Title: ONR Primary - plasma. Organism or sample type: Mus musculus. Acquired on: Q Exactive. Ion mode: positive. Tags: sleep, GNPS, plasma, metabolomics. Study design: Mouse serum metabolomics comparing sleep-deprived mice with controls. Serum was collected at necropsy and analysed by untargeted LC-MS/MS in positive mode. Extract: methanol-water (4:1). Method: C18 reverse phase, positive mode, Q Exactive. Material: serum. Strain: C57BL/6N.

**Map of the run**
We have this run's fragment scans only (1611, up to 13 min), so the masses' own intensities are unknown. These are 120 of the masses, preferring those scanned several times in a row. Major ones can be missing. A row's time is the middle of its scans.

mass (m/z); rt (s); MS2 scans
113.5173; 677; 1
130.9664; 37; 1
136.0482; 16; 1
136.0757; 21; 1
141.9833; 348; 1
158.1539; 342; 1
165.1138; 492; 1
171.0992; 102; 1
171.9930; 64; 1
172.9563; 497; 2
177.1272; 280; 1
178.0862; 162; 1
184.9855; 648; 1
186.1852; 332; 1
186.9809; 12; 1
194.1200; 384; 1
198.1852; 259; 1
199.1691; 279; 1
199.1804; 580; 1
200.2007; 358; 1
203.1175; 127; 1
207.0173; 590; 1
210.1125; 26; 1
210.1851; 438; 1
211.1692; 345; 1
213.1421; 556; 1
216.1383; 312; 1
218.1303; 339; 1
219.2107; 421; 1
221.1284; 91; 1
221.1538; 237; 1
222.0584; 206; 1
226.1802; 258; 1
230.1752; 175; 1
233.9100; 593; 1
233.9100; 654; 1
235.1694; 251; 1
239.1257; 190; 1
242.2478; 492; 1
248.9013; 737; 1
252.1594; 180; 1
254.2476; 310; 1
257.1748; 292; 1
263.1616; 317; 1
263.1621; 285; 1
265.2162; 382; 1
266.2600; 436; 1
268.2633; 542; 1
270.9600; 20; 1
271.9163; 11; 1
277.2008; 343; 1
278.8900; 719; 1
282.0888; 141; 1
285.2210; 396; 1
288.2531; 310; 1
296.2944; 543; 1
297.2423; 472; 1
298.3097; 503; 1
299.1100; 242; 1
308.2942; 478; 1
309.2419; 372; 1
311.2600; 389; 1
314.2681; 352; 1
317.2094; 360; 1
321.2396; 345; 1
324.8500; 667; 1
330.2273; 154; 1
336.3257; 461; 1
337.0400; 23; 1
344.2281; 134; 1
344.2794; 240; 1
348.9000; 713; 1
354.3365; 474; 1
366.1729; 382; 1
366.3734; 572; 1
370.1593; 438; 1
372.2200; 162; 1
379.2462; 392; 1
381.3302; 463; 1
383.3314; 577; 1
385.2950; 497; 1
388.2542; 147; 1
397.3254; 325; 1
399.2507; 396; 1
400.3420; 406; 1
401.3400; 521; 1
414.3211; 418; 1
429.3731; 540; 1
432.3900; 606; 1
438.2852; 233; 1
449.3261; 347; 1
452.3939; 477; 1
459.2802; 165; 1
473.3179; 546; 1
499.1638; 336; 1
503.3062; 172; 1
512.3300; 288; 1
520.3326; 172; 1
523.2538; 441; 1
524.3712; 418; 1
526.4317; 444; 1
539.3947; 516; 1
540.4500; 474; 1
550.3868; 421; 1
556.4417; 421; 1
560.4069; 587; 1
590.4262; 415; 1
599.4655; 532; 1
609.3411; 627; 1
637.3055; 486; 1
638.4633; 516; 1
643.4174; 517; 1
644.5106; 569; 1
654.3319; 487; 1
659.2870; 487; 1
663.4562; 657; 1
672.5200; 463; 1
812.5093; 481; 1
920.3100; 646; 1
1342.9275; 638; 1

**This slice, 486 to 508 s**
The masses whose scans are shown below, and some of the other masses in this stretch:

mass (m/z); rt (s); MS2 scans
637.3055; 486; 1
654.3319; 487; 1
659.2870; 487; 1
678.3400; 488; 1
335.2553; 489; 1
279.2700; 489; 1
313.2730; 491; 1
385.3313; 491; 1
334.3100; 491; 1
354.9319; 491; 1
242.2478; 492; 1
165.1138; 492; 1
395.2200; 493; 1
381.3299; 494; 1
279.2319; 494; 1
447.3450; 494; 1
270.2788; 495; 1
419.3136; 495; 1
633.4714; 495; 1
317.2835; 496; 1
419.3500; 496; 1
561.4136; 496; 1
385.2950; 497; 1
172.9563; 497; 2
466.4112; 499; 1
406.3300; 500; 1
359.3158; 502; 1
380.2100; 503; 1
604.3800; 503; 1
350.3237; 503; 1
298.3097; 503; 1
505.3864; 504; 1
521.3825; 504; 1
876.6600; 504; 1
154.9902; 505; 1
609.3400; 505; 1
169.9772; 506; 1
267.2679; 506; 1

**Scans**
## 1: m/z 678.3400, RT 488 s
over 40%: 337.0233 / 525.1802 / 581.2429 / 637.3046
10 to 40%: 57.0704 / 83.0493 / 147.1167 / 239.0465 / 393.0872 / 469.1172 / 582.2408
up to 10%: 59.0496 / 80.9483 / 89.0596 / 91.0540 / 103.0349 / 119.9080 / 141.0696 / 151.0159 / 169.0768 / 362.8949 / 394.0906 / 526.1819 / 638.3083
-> Small ions: 147.1167 C11H15+, 83.0493 C5H7O+, 59.0496 C3H7O+, 57.0704 C4H9+.

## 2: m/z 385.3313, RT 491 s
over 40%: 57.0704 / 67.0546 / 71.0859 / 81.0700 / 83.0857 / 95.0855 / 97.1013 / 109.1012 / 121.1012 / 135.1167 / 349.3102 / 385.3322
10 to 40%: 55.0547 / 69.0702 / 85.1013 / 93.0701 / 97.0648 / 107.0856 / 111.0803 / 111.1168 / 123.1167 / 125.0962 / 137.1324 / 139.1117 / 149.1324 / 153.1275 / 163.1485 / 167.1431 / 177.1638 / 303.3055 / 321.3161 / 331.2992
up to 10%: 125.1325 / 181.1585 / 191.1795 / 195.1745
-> Ion C23H45O4+, likely [M+H]+ of C23H44O4; structure open. Estimated probability 0.77. Likely class: Fatty Acyls.
Possible structures for C23H44O4 [M+H]+ (probability): Tricosanedioic acid, O=C(O)CCCCCCCCCCCCCCCCCCCCCC(=O)O: 0.07; something else: 0.93
Assigned peaks: 55.0547 = C4H7+; 57.0704 = C4H9+; 67.0546 = C5H7+; 69.0702 = C5H9+; 71.0859 = C5H11+; 81.0700 = C6H9+; 83.0857 = C6H11+; 85.1013 = C6H13+; 93.0701 = C7H9+; 95.0855 = C7H11+; 97.0648 = C6H9O+; 97.1013 = C7H13+; 107.0856 = C8H11+; 109.1012 = C8H13+; 111.0803 = C7H11O+; 111.1168 = C8H15+; 121.1012 = C9H13+; 123.1167 = C9H15+; 125.0962 = C8H13O+; 125.1325 = C9H17+; 135.1167 = C10H15+; 137.1324 = C10H17+; 139.1117 = C9H15O+; 149.1324 = C11H17+; 153.1275 = C10H17O+; 163.1485 = C12H19+; 167.1431 = C11H19O+; 177.1638 = C13H21+; 181.1585 = C12H21O+; 191.1795 = C14H23+; 195.1745 = C13H23O+; 303.3055 = C22H39+; 321.3161 = C22H41O+ (loss of CH2O2 + H2O); 331.2992 = C23H39O+ (loss of 3 H2O); 349.3102 = C23H41O2+ (loss of 2 H2O); 385.3322 = C23H45O4+ (precursor)

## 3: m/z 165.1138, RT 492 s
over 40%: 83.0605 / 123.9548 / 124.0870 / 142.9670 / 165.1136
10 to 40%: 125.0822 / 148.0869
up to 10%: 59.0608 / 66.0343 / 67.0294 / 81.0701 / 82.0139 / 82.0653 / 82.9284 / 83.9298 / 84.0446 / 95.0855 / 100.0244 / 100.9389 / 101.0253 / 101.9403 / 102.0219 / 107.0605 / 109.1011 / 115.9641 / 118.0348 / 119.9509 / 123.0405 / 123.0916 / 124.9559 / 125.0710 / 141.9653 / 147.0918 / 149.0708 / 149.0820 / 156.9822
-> The ion is C8H13N4+. Estimated probability 0.91.
Assigned peaks: 59.0608 = C2H7N2+; 83.0605 = C4H7N2+ (loss of C4H6N2); 107.0605 = C6H7N2+ (loss of C2H6N2); 123.0916 = C7H11N2+ (loss of CH2N2); 124.0870 = C6H10N3+ (loss of C2H3N); 125.0822 = C5H9N4+ (loss of C3H4); 148.0869 = C8H10N3+ (loss of NH3); 165.1136 = C8H13N4+ (precursor)

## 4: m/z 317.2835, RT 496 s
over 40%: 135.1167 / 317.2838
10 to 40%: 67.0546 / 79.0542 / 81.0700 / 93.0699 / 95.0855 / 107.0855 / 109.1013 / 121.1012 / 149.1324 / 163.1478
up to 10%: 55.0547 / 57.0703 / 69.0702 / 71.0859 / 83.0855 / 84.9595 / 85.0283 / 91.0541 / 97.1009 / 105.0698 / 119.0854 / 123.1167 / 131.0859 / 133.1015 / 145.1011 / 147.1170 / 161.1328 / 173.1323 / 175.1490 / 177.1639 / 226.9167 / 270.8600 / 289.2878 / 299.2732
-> The ion is C22H37O+. Estimated probability 1.00.
Assigned peaks: 55.0547 = C4H7+; 57.0703 = C4H9+; 67.0546 = C5H7+; 69.0702 = C5H9+; 71.0859 = C5H11+; 79.0542 = C6H7+; 81.0700 = C6H9+; 83.0855 = C6H11+; 91.0541 = C7H7+; 93.0699 = C7H9+; 95.0855 = C7H11+; 97.1009 = C7H13+; 105.0698 = C8H9+; 107.0855 = C8H11+; 109.1013 = C8H13+; 119.0854 = C9H11+; 121.1012 = C9H13+; 123.1167 = C9H15+; 131.0859 = C10H11+; 133.1015 = C10H13+; 135.1167 = C10H15+; 145.1011 = C11H13+; 147.1170 = C11H15+; 149.1324 = C11H17+; 161.1328 = C12H17+; 163.1478 = C12H19+; 173.1323 = C13H17+; 175.1490 = C13H19+; 177.1639 = C13H21+; 299.2732 = C22H35+ (loss of H2O); 317.2838 = C22H37O+ (precursor)

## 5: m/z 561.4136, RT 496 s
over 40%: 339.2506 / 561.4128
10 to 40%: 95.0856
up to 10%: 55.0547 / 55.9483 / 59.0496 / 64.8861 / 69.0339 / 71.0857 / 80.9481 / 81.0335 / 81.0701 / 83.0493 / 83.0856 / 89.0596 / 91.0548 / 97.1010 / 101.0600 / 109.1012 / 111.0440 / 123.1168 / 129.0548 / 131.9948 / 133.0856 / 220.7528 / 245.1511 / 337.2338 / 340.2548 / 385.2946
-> Ion C32H58NaO6+, likely [M+Na]+ of C32H58O6; structure open. Estimated probability 0.90.
Assigned peaks: 81.0701 = C6H9+; 95.0856 = C7H11+; 111.0440 = C6H7O2+; 339.2506 = C18H36NaO4+; 561.4128 = C32H58NaO6+ (precursor)

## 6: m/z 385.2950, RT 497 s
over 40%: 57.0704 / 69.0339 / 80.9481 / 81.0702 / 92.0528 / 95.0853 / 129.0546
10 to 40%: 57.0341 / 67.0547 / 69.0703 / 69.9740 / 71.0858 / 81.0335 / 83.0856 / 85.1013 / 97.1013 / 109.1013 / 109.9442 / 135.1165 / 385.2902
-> The ion is C22H41O5+. Estimated probability 0.93.
Assigned peaks: 57.0341 = C3H5O+; 57.0704 = C4H9+; 67.0547 = C5H7+; 69.0339 = C4H5O+; 69.0703 = C5H9+; 71.0858 = C5H11+; 81.0335 = C5H5O+; 81.0702 = C6H9+; 83.0856 = C6H11+; 85.1013 = C6H13+; 95.0853 = C7H11+; 97.1013 = C7H13+; 109.1013 = C8H13+; 129.0546 = C6H9O3+; 135.1165 = C10H15+

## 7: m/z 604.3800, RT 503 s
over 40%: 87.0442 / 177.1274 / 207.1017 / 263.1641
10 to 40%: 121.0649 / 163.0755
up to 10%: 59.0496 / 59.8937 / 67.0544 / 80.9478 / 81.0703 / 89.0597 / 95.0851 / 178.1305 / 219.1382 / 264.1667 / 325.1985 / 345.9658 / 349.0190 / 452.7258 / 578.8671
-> Candidate ion formulas, none certain: C29H54N3O10+, score 0.16. Small ions: 121.0649 C8H9O+, 87.0442 C4H7O2+.

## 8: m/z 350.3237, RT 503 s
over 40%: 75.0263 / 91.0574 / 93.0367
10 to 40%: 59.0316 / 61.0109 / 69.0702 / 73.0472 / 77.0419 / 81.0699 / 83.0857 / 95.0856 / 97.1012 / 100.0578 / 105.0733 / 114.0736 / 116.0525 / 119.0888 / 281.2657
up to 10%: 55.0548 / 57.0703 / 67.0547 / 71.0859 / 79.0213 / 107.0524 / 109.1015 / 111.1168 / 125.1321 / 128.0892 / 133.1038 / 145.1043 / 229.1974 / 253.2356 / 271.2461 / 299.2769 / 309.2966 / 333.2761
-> Small ions: 109.1015 C8H13+, 97.1012 C7H13+, 95.0856 C7H11+, 83.0857 C6H11+, 81.0699 C6H9+, 69.0702 C5H9+, 67.0547 C5H7+.

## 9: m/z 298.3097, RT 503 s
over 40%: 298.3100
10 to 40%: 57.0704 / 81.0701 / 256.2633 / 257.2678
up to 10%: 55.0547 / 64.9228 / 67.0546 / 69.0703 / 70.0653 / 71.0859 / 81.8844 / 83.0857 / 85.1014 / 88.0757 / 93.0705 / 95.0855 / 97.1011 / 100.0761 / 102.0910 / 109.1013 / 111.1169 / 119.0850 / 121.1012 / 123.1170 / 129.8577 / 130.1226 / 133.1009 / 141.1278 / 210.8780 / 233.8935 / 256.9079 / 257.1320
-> Ion formula probably C19H40NO+. Estimated probability 0.55.
Assigned peaks: 55.0547 = C4H7+; 57.0704 = C4H9+; 67.0546 = C5H7+; 69.0703 = C5H9+; 70.0653 = C4H8N+; 71.0859 = C5H11+; 81.0701 = C6H9+; 83.0857 = C6H11+; 85.1014 = C6H13+; 88.0757 = C4H10NO+; 93.0705 = C7H9+; 95.0855 = C7H11+; 97.1011 = C7H13+; 100.0761 = C5H10NO+; 102.0910 = C5H12NO+; 109.1013 = C8H13+; 111.1169 = C8H15+; 121.1012 = C9H13+; 123.1170 = C9H15+; 130.1226 = C7H16NO+; 141.1278 = C9H17O+; 256.2633 = C16H34NO+ (loss of C3H6); 298.3100 = C19H40NO+ (precursor)

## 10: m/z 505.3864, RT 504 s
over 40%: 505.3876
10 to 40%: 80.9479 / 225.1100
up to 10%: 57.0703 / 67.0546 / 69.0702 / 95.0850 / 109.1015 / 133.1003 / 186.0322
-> Ion formula probably C31H53O5+. A better scan would help confirm this. Estimated probability 0.64.
Assigned peaks: 57.0703 = C4H9+; 67.0546 = C5H7+; 69.0702 = C5H9+; 95.0850 = C7H11+; 109.1015 = C8H13+; 133.1003 = C10H13+; 505.3876 = C31H53O5+ (precursor)

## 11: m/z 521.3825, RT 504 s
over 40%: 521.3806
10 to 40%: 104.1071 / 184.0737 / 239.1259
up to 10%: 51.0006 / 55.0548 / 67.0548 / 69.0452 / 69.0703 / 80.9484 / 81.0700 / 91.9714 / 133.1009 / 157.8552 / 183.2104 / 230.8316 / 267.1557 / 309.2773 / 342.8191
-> Small ions: 133.1009 C10H13+, 104.1071 C5H14NO+, 81.0700 C6H9+, 69.0703 C5H9+, 69.0452 C3H5N2+, 67.0548 C5H7+, 55.0548 C4H7+.

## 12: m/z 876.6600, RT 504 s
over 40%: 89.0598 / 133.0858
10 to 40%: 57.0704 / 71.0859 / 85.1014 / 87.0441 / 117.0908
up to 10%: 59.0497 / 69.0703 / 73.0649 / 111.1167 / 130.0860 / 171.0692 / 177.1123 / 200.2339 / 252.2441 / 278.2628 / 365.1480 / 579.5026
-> [M+NH4]+ of C44H90O15; a weak lead is CCCCCCCCCCCCCCCCOCCOCCOCCOCCOCCOCCOCCOCCOCCOCCOCCOCCOCCOCCO or something close to it. Estimated probability 0.59. Likely class: Organooxygen compounds.
Assigned peaks: 57.0704 = C4H9+; 59.0497 = C3H7O+; 71.0859 = C5H11+; 73.0649 = C4H9O+; 85.1014 = C6H13+; 87.0441 = C4H7O2+; 89.0598 = C4H9O2+; 117.0908 = C6H13O2+; 133.0858 = C6H13O3+; 177.1123 = C8H17O4+

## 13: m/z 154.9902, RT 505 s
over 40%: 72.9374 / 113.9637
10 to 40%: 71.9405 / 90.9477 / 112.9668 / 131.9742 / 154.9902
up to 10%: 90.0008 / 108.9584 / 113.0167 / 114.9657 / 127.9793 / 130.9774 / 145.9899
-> Reads as inorganic or metal-containing ion. Estimated probability 0.80.

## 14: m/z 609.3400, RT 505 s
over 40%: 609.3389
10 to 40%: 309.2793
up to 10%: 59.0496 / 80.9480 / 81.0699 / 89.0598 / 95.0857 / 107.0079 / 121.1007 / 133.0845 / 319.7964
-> Ion formula probably C34H50NaO8+. Estimated probability 0.65.
Assigned peaks: 59.0496 = C3H7O+; 81.0699 = C6H9+; 95.0857 = C7H11+; 121.1007 = C9H13+; 309.2793 = C20H37O2+; 609.3389 = C34H50NaO8+ (precursor)

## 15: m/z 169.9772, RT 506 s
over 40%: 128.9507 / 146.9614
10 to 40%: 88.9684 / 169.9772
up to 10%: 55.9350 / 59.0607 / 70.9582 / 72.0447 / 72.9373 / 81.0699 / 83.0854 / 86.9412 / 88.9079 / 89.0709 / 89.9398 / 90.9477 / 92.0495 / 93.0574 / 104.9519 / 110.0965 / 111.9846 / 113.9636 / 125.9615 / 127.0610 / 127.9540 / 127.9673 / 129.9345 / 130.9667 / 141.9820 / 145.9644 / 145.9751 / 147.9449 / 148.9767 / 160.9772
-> Reads as inorganic or metal-containing ion. Estimated probability 0.80.

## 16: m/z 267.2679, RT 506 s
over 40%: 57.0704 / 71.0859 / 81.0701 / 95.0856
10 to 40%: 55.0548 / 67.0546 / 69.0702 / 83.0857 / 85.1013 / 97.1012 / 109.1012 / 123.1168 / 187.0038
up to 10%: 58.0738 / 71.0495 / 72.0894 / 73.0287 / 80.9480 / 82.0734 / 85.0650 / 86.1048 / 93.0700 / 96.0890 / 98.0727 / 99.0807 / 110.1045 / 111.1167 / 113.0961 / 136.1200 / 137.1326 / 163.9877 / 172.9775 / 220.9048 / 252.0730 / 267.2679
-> The ion is C18H35O+. Estimated probability 1.00. Likely class: Fatty Acyls.
Assigned peaks: 55.0548 = C4H7+; 57.0704 = C4H9+; 67.0546 = C5H7+; 69.0702 = C5H9+; 71.0859 = C5H11+; 81.0701 = C6H9+; 83.0857 = C6H11+; 85.1013 = C6H13+; 95.0856 = C7H11+; 97.1012 = C7H13+; 109.1012 = C8H13+; 111.1167 = C8H15+; 123.1168 = C9H15+; 137.1326 = C10H17+; 267.2679 = C18H35O+ (precursor)

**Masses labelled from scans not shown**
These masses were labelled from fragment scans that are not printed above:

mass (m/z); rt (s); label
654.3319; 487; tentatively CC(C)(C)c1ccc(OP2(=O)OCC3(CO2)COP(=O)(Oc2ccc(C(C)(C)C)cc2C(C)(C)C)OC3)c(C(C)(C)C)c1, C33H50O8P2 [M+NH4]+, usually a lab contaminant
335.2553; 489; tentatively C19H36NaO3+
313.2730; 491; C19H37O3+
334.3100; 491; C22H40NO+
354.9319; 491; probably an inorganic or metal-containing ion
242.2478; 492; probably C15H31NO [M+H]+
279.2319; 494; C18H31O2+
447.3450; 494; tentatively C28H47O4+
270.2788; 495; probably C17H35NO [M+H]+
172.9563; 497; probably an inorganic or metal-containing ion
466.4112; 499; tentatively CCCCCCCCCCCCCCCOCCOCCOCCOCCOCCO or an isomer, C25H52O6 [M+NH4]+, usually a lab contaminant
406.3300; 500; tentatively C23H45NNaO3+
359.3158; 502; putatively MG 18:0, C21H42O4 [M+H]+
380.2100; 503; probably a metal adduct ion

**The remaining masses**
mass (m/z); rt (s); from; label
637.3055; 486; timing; probably [M+H]+ of the molecule that gives 654.3319 (C33H50O8P2), usually a lab contaminant
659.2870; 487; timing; probably [M+Na]+ of the molecule that gives 654.3319 (C33H50O8P2), usually a lab contaminant
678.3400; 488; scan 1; unknown
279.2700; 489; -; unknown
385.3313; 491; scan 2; probably C23H44O4 [M+H]+
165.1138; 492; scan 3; C8H13N4+
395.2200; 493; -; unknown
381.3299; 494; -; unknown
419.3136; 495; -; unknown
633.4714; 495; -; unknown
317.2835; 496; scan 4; C22H37O+
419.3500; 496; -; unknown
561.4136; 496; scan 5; probably C32H58O6 [M+Na]+
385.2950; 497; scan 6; C22H41O5+
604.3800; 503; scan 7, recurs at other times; unknown (perhaps background, or a peak's tail)
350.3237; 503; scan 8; unknown
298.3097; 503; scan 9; tentatively C19H40NO+
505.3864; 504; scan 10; tentatively C31H53O5+
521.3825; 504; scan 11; unknown
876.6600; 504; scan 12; tentatively CCCCCCCCCCCCCCCCOCCOCCOCCOCCOCCOCCOCCOCCOCCOCCOCCOCCOCCOCCO or an isomer, C44H90O15 [M+NH4]+, usually a lab contaminant
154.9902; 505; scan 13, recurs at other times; probably an inorganic or metal-containing ion (perhaps background, or a peak's tail)
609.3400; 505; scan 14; tentatively C34H50NaO8+
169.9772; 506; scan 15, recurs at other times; probably an inorganic or metal-containing ion (perhaps background, or a peak's tail)
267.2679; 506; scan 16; C18H35O+

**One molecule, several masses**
- At 487 s, 3 masses probably come from one molecule, tentatively CC(C)(C)c1ccc(OP2(=O)OCC3(CO2)COP(=O)(Oc2ccc(C(C)(C)C)cc2C(C)(C)C)OC3)c(C(C)(C)C)c1 (C33H50O8P2), usually a lab contaminant: 654.3319 [M+NH4]+, 637.3055 [M+H]+ and 659.2870 [M+Na]+.